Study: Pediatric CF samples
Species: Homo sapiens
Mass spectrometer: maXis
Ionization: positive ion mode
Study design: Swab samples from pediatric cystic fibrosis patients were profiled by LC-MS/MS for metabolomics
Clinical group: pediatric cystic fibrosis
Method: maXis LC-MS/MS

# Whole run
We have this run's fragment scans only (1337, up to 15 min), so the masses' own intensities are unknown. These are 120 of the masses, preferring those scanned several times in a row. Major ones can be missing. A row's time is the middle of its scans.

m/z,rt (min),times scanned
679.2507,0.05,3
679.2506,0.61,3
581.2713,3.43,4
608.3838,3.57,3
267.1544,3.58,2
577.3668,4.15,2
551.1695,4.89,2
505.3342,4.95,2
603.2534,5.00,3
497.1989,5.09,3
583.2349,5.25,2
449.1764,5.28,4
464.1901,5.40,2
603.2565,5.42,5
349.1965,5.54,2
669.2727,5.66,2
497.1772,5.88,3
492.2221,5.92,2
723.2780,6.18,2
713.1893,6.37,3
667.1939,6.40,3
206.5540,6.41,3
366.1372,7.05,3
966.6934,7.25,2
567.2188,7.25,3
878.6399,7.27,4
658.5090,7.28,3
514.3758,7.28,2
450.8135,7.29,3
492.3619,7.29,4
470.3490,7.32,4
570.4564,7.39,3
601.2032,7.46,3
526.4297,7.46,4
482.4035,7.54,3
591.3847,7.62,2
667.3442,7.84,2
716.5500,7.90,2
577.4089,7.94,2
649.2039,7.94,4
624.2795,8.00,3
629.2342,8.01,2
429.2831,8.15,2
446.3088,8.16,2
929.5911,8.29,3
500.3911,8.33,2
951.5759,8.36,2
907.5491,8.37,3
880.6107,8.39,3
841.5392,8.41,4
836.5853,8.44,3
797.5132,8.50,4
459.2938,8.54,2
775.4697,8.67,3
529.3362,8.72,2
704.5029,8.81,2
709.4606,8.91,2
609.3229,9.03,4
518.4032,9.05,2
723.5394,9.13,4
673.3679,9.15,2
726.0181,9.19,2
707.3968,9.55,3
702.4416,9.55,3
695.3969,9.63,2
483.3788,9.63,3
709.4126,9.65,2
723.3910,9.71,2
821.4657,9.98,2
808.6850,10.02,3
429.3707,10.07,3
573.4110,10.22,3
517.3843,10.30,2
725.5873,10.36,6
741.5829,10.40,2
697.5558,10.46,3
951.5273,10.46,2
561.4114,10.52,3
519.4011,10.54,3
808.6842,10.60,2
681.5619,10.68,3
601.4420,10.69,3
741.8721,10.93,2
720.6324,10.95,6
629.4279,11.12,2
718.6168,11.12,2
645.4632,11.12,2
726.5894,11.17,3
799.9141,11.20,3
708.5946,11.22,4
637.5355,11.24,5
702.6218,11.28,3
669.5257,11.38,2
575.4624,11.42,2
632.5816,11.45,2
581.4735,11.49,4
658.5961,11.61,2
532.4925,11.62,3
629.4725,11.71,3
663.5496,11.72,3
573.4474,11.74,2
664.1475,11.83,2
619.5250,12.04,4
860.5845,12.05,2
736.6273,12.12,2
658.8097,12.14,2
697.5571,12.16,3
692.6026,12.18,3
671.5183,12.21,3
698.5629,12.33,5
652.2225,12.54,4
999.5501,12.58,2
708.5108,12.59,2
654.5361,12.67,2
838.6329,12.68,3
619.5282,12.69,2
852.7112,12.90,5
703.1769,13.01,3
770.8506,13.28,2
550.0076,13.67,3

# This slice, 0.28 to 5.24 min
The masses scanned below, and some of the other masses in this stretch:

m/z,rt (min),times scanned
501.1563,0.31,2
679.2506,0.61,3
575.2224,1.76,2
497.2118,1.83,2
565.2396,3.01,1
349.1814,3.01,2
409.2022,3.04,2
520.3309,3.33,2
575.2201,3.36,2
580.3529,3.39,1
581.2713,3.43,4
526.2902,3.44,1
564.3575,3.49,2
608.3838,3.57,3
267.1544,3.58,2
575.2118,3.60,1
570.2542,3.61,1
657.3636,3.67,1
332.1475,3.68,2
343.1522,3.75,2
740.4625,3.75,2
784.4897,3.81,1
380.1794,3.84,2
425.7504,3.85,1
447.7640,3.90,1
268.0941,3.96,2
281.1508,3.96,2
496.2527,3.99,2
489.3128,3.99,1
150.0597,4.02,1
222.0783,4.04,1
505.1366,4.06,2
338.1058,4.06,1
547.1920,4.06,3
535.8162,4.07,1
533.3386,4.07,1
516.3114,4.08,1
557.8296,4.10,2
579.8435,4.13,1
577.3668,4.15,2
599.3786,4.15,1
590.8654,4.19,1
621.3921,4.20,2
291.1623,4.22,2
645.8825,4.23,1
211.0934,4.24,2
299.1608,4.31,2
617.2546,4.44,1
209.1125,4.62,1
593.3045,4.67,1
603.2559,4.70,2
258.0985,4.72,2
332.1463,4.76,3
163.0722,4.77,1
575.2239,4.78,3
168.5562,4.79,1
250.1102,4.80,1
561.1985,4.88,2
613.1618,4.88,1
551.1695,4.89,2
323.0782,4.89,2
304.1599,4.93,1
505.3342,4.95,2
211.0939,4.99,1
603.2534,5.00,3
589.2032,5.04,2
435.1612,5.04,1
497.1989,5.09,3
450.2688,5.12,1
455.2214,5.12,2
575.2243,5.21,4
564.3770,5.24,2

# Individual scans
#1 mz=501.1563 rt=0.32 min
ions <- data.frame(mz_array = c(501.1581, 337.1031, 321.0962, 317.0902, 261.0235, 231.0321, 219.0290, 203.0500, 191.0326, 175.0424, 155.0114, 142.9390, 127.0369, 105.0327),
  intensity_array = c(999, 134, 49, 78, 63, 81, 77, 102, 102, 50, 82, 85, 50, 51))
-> Tentative composition C20H30NaO13+. This scan alone may not settle the call.

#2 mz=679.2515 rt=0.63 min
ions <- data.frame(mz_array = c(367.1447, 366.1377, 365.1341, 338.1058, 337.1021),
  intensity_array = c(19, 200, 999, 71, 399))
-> Tentative formulas, best first: C28H43N2O17+ 0.10.

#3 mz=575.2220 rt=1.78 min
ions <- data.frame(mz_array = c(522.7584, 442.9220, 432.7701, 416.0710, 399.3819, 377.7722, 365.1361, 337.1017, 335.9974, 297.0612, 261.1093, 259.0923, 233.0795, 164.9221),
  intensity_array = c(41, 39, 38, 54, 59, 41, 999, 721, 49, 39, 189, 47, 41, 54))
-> C31H36NaO9+; most likely C31H36O9 as [M+Na]+. No structure assigned. This scan alone may not settle the call. Confidence 0.74.
Annotated peaks: 233.0795 C13H13O4+; 259.0923 C13H16NaO4+; 261.1093 C13H18NaO4+

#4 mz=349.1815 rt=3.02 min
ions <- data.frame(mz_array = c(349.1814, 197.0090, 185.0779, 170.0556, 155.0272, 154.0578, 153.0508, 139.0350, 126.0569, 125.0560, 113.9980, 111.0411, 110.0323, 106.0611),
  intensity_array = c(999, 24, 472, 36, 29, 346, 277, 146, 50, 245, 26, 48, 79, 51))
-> Tentative composition C14H30NaO8+. This ion alone may not settle the call.

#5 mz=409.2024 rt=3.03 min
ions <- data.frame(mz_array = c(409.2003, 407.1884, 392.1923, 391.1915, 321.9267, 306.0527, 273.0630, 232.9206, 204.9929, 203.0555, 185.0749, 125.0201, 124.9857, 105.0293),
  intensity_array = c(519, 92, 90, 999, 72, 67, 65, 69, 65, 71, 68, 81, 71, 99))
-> Tentative composition C23H26FN4O2+. Confidence 0.54.
Annotated peaks: 185.0749 C13H10F+; 203.0555 C9H7N4O2+; 391.1915 C23H24FN4O+ loss of H2O; 409.2003 C23H26FN4O2+ precursor

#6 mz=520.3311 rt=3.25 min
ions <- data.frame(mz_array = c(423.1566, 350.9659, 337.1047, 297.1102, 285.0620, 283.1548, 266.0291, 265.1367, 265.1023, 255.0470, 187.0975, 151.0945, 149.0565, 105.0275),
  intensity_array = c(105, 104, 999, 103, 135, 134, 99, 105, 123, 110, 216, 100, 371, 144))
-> Ion formula C22H50NO12+; adduct and structure open. This scan alone may not settle the call. Some main peaks are unassigned, so the spectrum may be mixed.

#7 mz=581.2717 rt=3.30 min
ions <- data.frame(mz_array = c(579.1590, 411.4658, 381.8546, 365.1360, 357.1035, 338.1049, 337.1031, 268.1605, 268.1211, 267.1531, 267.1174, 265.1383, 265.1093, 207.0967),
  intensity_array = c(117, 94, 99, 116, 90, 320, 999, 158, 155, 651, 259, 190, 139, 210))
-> Tentative composition C31H42NaO9+. This scan alone may not settle the call.

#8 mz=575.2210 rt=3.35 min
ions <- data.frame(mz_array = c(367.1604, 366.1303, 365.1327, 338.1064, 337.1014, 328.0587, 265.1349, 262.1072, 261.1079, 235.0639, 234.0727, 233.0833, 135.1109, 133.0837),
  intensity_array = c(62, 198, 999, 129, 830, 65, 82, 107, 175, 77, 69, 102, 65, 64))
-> Tentative composition C31H36NaO9+. This scan alone may not settle the call.

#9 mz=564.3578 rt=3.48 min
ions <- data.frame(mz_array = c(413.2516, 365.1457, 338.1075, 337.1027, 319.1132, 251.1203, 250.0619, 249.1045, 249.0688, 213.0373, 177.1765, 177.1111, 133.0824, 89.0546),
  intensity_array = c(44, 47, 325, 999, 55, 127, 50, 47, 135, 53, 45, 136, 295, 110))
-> Ion formula C24H54NO13+; adduct and structure open. This scan alone may not settle the call. Some main peaks are unassigned, so the spectrum may be mixed.

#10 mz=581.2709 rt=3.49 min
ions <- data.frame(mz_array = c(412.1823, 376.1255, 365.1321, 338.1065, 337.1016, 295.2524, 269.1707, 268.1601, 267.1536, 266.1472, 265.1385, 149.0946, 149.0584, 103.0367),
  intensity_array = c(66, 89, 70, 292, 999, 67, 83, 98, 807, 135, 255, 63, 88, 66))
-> Tentative composition C31H42NaO9+. This scan alone may not settle the call.

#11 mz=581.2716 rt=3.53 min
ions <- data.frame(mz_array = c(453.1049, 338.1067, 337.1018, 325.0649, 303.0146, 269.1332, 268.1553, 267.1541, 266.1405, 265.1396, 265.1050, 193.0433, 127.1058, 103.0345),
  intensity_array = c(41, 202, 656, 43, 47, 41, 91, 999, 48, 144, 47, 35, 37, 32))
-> Tentative composition C31H42NaO9+. This scan alone may not settle the call.

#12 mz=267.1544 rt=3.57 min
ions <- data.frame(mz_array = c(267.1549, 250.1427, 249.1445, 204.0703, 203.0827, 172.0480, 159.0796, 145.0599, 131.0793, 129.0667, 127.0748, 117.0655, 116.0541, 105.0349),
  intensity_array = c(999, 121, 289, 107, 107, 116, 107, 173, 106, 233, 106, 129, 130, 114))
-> Tentative composition C13H24NaO4+. This scan alone may not settle the call.

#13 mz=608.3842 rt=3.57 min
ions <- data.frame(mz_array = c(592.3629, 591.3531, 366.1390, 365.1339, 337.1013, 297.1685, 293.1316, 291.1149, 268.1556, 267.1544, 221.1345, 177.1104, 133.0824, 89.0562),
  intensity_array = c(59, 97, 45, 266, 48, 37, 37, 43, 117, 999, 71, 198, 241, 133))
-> Ion formula C26H58NO14+; adduct and structure open. This scan alone may not settle the call. Some main peaks are unassigned, so the spectrum may be mixed.

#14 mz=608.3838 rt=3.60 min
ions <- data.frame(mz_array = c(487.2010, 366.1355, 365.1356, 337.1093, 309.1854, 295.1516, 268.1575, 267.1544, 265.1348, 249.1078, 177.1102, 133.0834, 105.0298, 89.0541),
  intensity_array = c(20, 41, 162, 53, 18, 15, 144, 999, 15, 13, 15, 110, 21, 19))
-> Tentative composition C26H58NO14+. This scan alone may not settle the call. Some main peaks are unassigned, so the spectrum may be mixed.

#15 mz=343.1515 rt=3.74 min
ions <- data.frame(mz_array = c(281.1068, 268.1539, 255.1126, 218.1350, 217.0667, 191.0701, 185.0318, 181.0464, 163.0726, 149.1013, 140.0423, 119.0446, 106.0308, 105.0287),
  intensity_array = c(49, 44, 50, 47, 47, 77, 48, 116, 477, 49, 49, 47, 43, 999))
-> Tentative composition C20H23O5+. Some main peaks are unassigned, so the spectrum may be mixed.

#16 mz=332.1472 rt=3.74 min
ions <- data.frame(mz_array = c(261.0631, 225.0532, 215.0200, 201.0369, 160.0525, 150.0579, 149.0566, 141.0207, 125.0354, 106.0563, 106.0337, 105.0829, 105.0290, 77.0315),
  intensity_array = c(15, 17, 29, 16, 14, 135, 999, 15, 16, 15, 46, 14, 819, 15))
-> Tentative composition C18H22NO5+. This scan alone may not settle the call. Some main peaks are unassigned, so the spectrum may be mixed.

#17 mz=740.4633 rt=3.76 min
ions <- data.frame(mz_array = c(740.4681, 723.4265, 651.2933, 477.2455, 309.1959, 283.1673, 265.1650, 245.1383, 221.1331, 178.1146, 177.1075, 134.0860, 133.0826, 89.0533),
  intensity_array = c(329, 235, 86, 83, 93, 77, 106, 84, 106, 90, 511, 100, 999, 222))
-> Tentative composition C32H70NO17+. This scan alone may not settle the call. Some main peaks are unassigned, so the spectrum may be mixed.

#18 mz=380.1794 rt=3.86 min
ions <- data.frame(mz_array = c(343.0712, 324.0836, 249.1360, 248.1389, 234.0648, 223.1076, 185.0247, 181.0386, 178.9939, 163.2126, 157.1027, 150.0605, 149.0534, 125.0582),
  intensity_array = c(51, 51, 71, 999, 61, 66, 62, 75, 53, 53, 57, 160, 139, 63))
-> Tentatively CCCCCC(=O)Cc1cnc2ccn(C3OC(CO)C(O)C3O)c(=O)n12 (C18H25N3O6, [M+H]+). This scan alone may not settle the call. Confidence 0.53.
Structure candidates for C18H25N3O6 [M+H]+, most likely first: CCCCCC(=O)Cc1cnc2ccn(C3OC(CO)C(O)C3O)c(=O)n12 (0.53); none of these (0.47)
Annotated peaks: 223.1076 C11H15N2O3+; 248.1389 C13H18N3O2+

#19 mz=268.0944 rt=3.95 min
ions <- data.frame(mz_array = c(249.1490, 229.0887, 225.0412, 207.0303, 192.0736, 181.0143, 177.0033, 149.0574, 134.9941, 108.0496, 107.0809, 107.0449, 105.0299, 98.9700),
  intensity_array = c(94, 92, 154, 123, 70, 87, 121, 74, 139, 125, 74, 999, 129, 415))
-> Tentative composition C16H14NO3+. This scan alone may not settle the call. Some main peaks are unassigned, so the spectrum may be mixed.

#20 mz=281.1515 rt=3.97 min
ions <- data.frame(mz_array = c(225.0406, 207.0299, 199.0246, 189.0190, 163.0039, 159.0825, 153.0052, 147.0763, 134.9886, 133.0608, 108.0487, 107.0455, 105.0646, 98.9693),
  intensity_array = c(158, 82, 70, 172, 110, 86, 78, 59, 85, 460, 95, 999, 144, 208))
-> Ion formula C19H21O2+; adduct and structure open. This scan alone may not settle the call. Some main peaks are unassigned, so the spectrum may be mixed.

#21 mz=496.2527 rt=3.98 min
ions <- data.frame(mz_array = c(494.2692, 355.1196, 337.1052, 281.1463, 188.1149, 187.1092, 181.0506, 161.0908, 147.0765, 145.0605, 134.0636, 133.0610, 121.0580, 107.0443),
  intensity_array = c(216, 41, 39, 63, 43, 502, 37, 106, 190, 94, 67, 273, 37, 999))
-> Ion formula C25H38NO9+; adduct and structure open. This scan alone may not settle the call. Some main peaks are unassigned, so the spectrum may be mixed.

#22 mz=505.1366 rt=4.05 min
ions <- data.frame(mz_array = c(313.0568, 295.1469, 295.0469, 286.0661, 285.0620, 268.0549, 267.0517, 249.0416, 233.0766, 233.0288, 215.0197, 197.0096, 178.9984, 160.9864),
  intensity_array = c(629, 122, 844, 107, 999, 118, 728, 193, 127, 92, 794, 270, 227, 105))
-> Tentative formulas, best first: C22H25N4O8S+ 0.11.

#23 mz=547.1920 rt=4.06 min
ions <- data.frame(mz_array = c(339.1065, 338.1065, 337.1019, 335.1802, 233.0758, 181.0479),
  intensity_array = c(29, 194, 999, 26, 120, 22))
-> Tentative formulas, best first: C26H31N2O11+ 0.14.

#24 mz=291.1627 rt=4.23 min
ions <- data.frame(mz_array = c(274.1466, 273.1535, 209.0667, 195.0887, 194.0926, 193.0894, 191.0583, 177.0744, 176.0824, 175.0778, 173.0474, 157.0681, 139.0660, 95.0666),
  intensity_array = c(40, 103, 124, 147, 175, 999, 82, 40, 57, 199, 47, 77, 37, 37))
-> Tentative formulas, best first: C14H27O4S+ 0.12.

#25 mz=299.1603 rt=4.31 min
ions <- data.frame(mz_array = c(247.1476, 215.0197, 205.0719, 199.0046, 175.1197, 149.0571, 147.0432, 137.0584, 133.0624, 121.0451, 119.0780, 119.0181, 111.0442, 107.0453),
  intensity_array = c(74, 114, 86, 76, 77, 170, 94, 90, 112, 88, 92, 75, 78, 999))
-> Fragments with one fitting formula: 111.0442 C6H7O2+.

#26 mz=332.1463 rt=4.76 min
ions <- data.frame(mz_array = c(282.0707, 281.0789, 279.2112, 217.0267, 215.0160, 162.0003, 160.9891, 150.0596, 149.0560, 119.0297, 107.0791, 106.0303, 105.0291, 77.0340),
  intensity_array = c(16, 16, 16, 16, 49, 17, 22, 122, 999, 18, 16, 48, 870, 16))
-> Tentative composition C18H22NO5+. This scan alone may not settle the call. Some main peaks are unassigned, so the spectrum may be mixed.

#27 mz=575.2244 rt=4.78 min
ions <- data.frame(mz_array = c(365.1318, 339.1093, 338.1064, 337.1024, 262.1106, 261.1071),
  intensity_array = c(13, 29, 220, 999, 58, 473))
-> Tentative composition C31H36NaO9+. Confidence 0.60.
Annotated peaks: 337.1024 C18H18NaO5+

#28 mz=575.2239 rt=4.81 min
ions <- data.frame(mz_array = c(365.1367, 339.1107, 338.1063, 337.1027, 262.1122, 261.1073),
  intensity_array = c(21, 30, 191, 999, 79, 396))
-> Tentative composition C31H36NaO9+. Confidence 0.60.
Annotated peaks: 337.1027 C18H18NaO5+

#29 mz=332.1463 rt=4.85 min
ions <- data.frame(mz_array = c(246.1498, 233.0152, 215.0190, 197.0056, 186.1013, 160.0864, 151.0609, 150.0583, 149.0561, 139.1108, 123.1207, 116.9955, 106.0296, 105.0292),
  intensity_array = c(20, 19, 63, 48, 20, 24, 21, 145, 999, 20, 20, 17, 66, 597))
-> Tentative composition C18H22NO5+. This scan alone may not settle the call. Some main peaks are unassigned, so the spectrum may be mixed.

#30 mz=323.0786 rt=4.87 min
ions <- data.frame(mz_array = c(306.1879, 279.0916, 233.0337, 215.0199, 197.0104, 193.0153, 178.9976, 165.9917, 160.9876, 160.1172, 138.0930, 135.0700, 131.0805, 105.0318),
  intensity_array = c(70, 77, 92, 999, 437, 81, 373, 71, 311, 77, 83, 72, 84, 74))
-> Likely metal adduct ion. Confidence 0.58.

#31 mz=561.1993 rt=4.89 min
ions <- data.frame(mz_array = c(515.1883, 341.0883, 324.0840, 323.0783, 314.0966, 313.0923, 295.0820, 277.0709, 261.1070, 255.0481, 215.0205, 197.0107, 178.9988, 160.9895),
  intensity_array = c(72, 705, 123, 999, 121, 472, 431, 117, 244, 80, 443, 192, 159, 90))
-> C29H29F4N2O5+; most likely C29H28F4N2O5 as [M+H]+. No structure assigned. This scan alone may not settle the call. Confidence 0.74.
Structure candidates for C29H28F4N2O5 [M+H]+, most likely first: COCCCOC(=O)Cc1ccc(C)cc1OCc1cc(-c2ccnc(CN)c2F)c2occ(C(F)(F)F)c2c1 (0.21); none of these (0.79)
Annotated peaks: 277.0709 C15H10F3NO+•

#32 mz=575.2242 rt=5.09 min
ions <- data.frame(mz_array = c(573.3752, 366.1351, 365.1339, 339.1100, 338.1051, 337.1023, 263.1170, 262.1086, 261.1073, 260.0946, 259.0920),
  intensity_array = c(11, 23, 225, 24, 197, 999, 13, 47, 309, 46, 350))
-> C31H36NaO9+; most likely C31H36O9 as [M+Na]+. No structure assigned. Confidence 0.77.
Annotated peaks: 259.0920 C13H16NaO4+; 337.1023 C18H18NaO5+; 365.1339 C20H22NaO5+

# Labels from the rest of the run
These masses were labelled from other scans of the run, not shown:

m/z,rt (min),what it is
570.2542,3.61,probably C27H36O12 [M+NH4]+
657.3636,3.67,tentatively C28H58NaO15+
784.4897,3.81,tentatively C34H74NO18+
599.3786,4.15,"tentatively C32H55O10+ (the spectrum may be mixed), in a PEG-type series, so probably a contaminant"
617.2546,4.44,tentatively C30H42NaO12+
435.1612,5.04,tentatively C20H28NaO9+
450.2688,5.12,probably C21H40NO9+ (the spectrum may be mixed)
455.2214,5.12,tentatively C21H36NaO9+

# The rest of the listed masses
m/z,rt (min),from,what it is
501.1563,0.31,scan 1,tentatively C20H30NaO13+
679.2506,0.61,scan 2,unknown
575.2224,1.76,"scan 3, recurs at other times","probably C31H36O9 [M+Na]+ (perhaps background, or a peak's tail)"
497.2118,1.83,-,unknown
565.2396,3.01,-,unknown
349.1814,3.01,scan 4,tentatively C14H30NaO8+
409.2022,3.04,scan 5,tentatively C23H26FN4O2+
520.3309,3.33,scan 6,probably C22H50NO12+ (the spectrum may be mixed)
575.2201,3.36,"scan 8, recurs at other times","tentatively C31H36NaO9+ (perhaps background, or a peak's tail)"
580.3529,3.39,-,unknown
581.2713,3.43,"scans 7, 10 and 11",tentatively C31H42NaO9+
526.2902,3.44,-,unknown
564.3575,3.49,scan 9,probably C24H54NO13+ (the spectrum may be mixed)
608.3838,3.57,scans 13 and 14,probably C26H58NO14+ (the spectrum may be mixed)
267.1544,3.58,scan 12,tentatively C13H24NaO4+
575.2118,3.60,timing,probably [M+Na]+ of the molecule that gives 570.2542 (C27H36O12)
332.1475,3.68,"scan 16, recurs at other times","tentatively C18H22NO5+ (the spectrum may be mixed) (perhaps background, or a peak's tail)"
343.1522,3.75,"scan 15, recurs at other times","tentatively C20H23O5+ (the spectrum may be mixed) (perhaps background, or a peak's tail)"
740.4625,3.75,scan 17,tentatively C32H70NO17+ (the spectrum may be mixed)
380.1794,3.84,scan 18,"tentatively CCCCCC(=O)Cc1cnc2ccn(C3OC(CO)C(O)C3O)c(=O)n12, C18H25N3O6 [M+H]+"
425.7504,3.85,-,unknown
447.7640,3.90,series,"probably an ethoxylated polymer, one of a series with steps of C2H4O"
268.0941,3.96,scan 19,tentatively C16H14NO3+ (the spectrum may be mixed)
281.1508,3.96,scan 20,probably C19H21O2+ (the spectrum may be mixed)
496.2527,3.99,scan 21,probably C25H38NO9+ (the spectrum may be mixed)
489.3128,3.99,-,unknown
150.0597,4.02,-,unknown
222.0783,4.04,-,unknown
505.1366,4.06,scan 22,unknown
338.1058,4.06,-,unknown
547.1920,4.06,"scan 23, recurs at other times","unknown (perhaps background, or a peak's tail)"
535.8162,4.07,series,"probably an ethoxylated polymer, one of a series with steps of C2H4O"
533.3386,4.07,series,"probably an ethoxylated polymer, one of a series with steps of C2H4O"
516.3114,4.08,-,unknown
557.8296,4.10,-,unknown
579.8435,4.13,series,"probably an ethoxylated polymer, one of a series with steps of C2H4O"
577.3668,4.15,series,"probably an ethoxylated polymer, one of a series with steps of C2H4O"
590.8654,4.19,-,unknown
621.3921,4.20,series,"probably an ethoxylated polymer, one of a series with steps of C2H4O"
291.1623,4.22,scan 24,unknown
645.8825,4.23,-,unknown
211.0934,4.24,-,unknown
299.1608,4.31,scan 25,unknown
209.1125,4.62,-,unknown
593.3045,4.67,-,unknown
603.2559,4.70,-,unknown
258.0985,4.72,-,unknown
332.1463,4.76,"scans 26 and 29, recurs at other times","tentatively C18H22NO5+ (the spectrum may be mixed) (perhaps background, or a peak's tail)"
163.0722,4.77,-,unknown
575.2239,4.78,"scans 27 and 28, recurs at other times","tentatively C31H36NaO9+ (perhaps background, or a peak's tail)"
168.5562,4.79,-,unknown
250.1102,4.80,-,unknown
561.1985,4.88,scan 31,probably C29H28F4N2O5 [M+H]+
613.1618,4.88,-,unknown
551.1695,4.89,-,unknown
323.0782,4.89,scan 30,probably a metal adduct ion
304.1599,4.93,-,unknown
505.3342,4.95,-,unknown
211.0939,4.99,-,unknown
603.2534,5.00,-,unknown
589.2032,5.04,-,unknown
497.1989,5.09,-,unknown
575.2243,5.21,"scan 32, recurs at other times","probably C31H36O9 [M+Na]+ (perhaps background, or a peak's tail)"
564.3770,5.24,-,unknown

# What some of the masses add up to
- At 3.61 min, 2 masses probably come from one molecule, C27H36O12: 570.2542 [M+NH4]+ and 575.2118 [M+Na]+.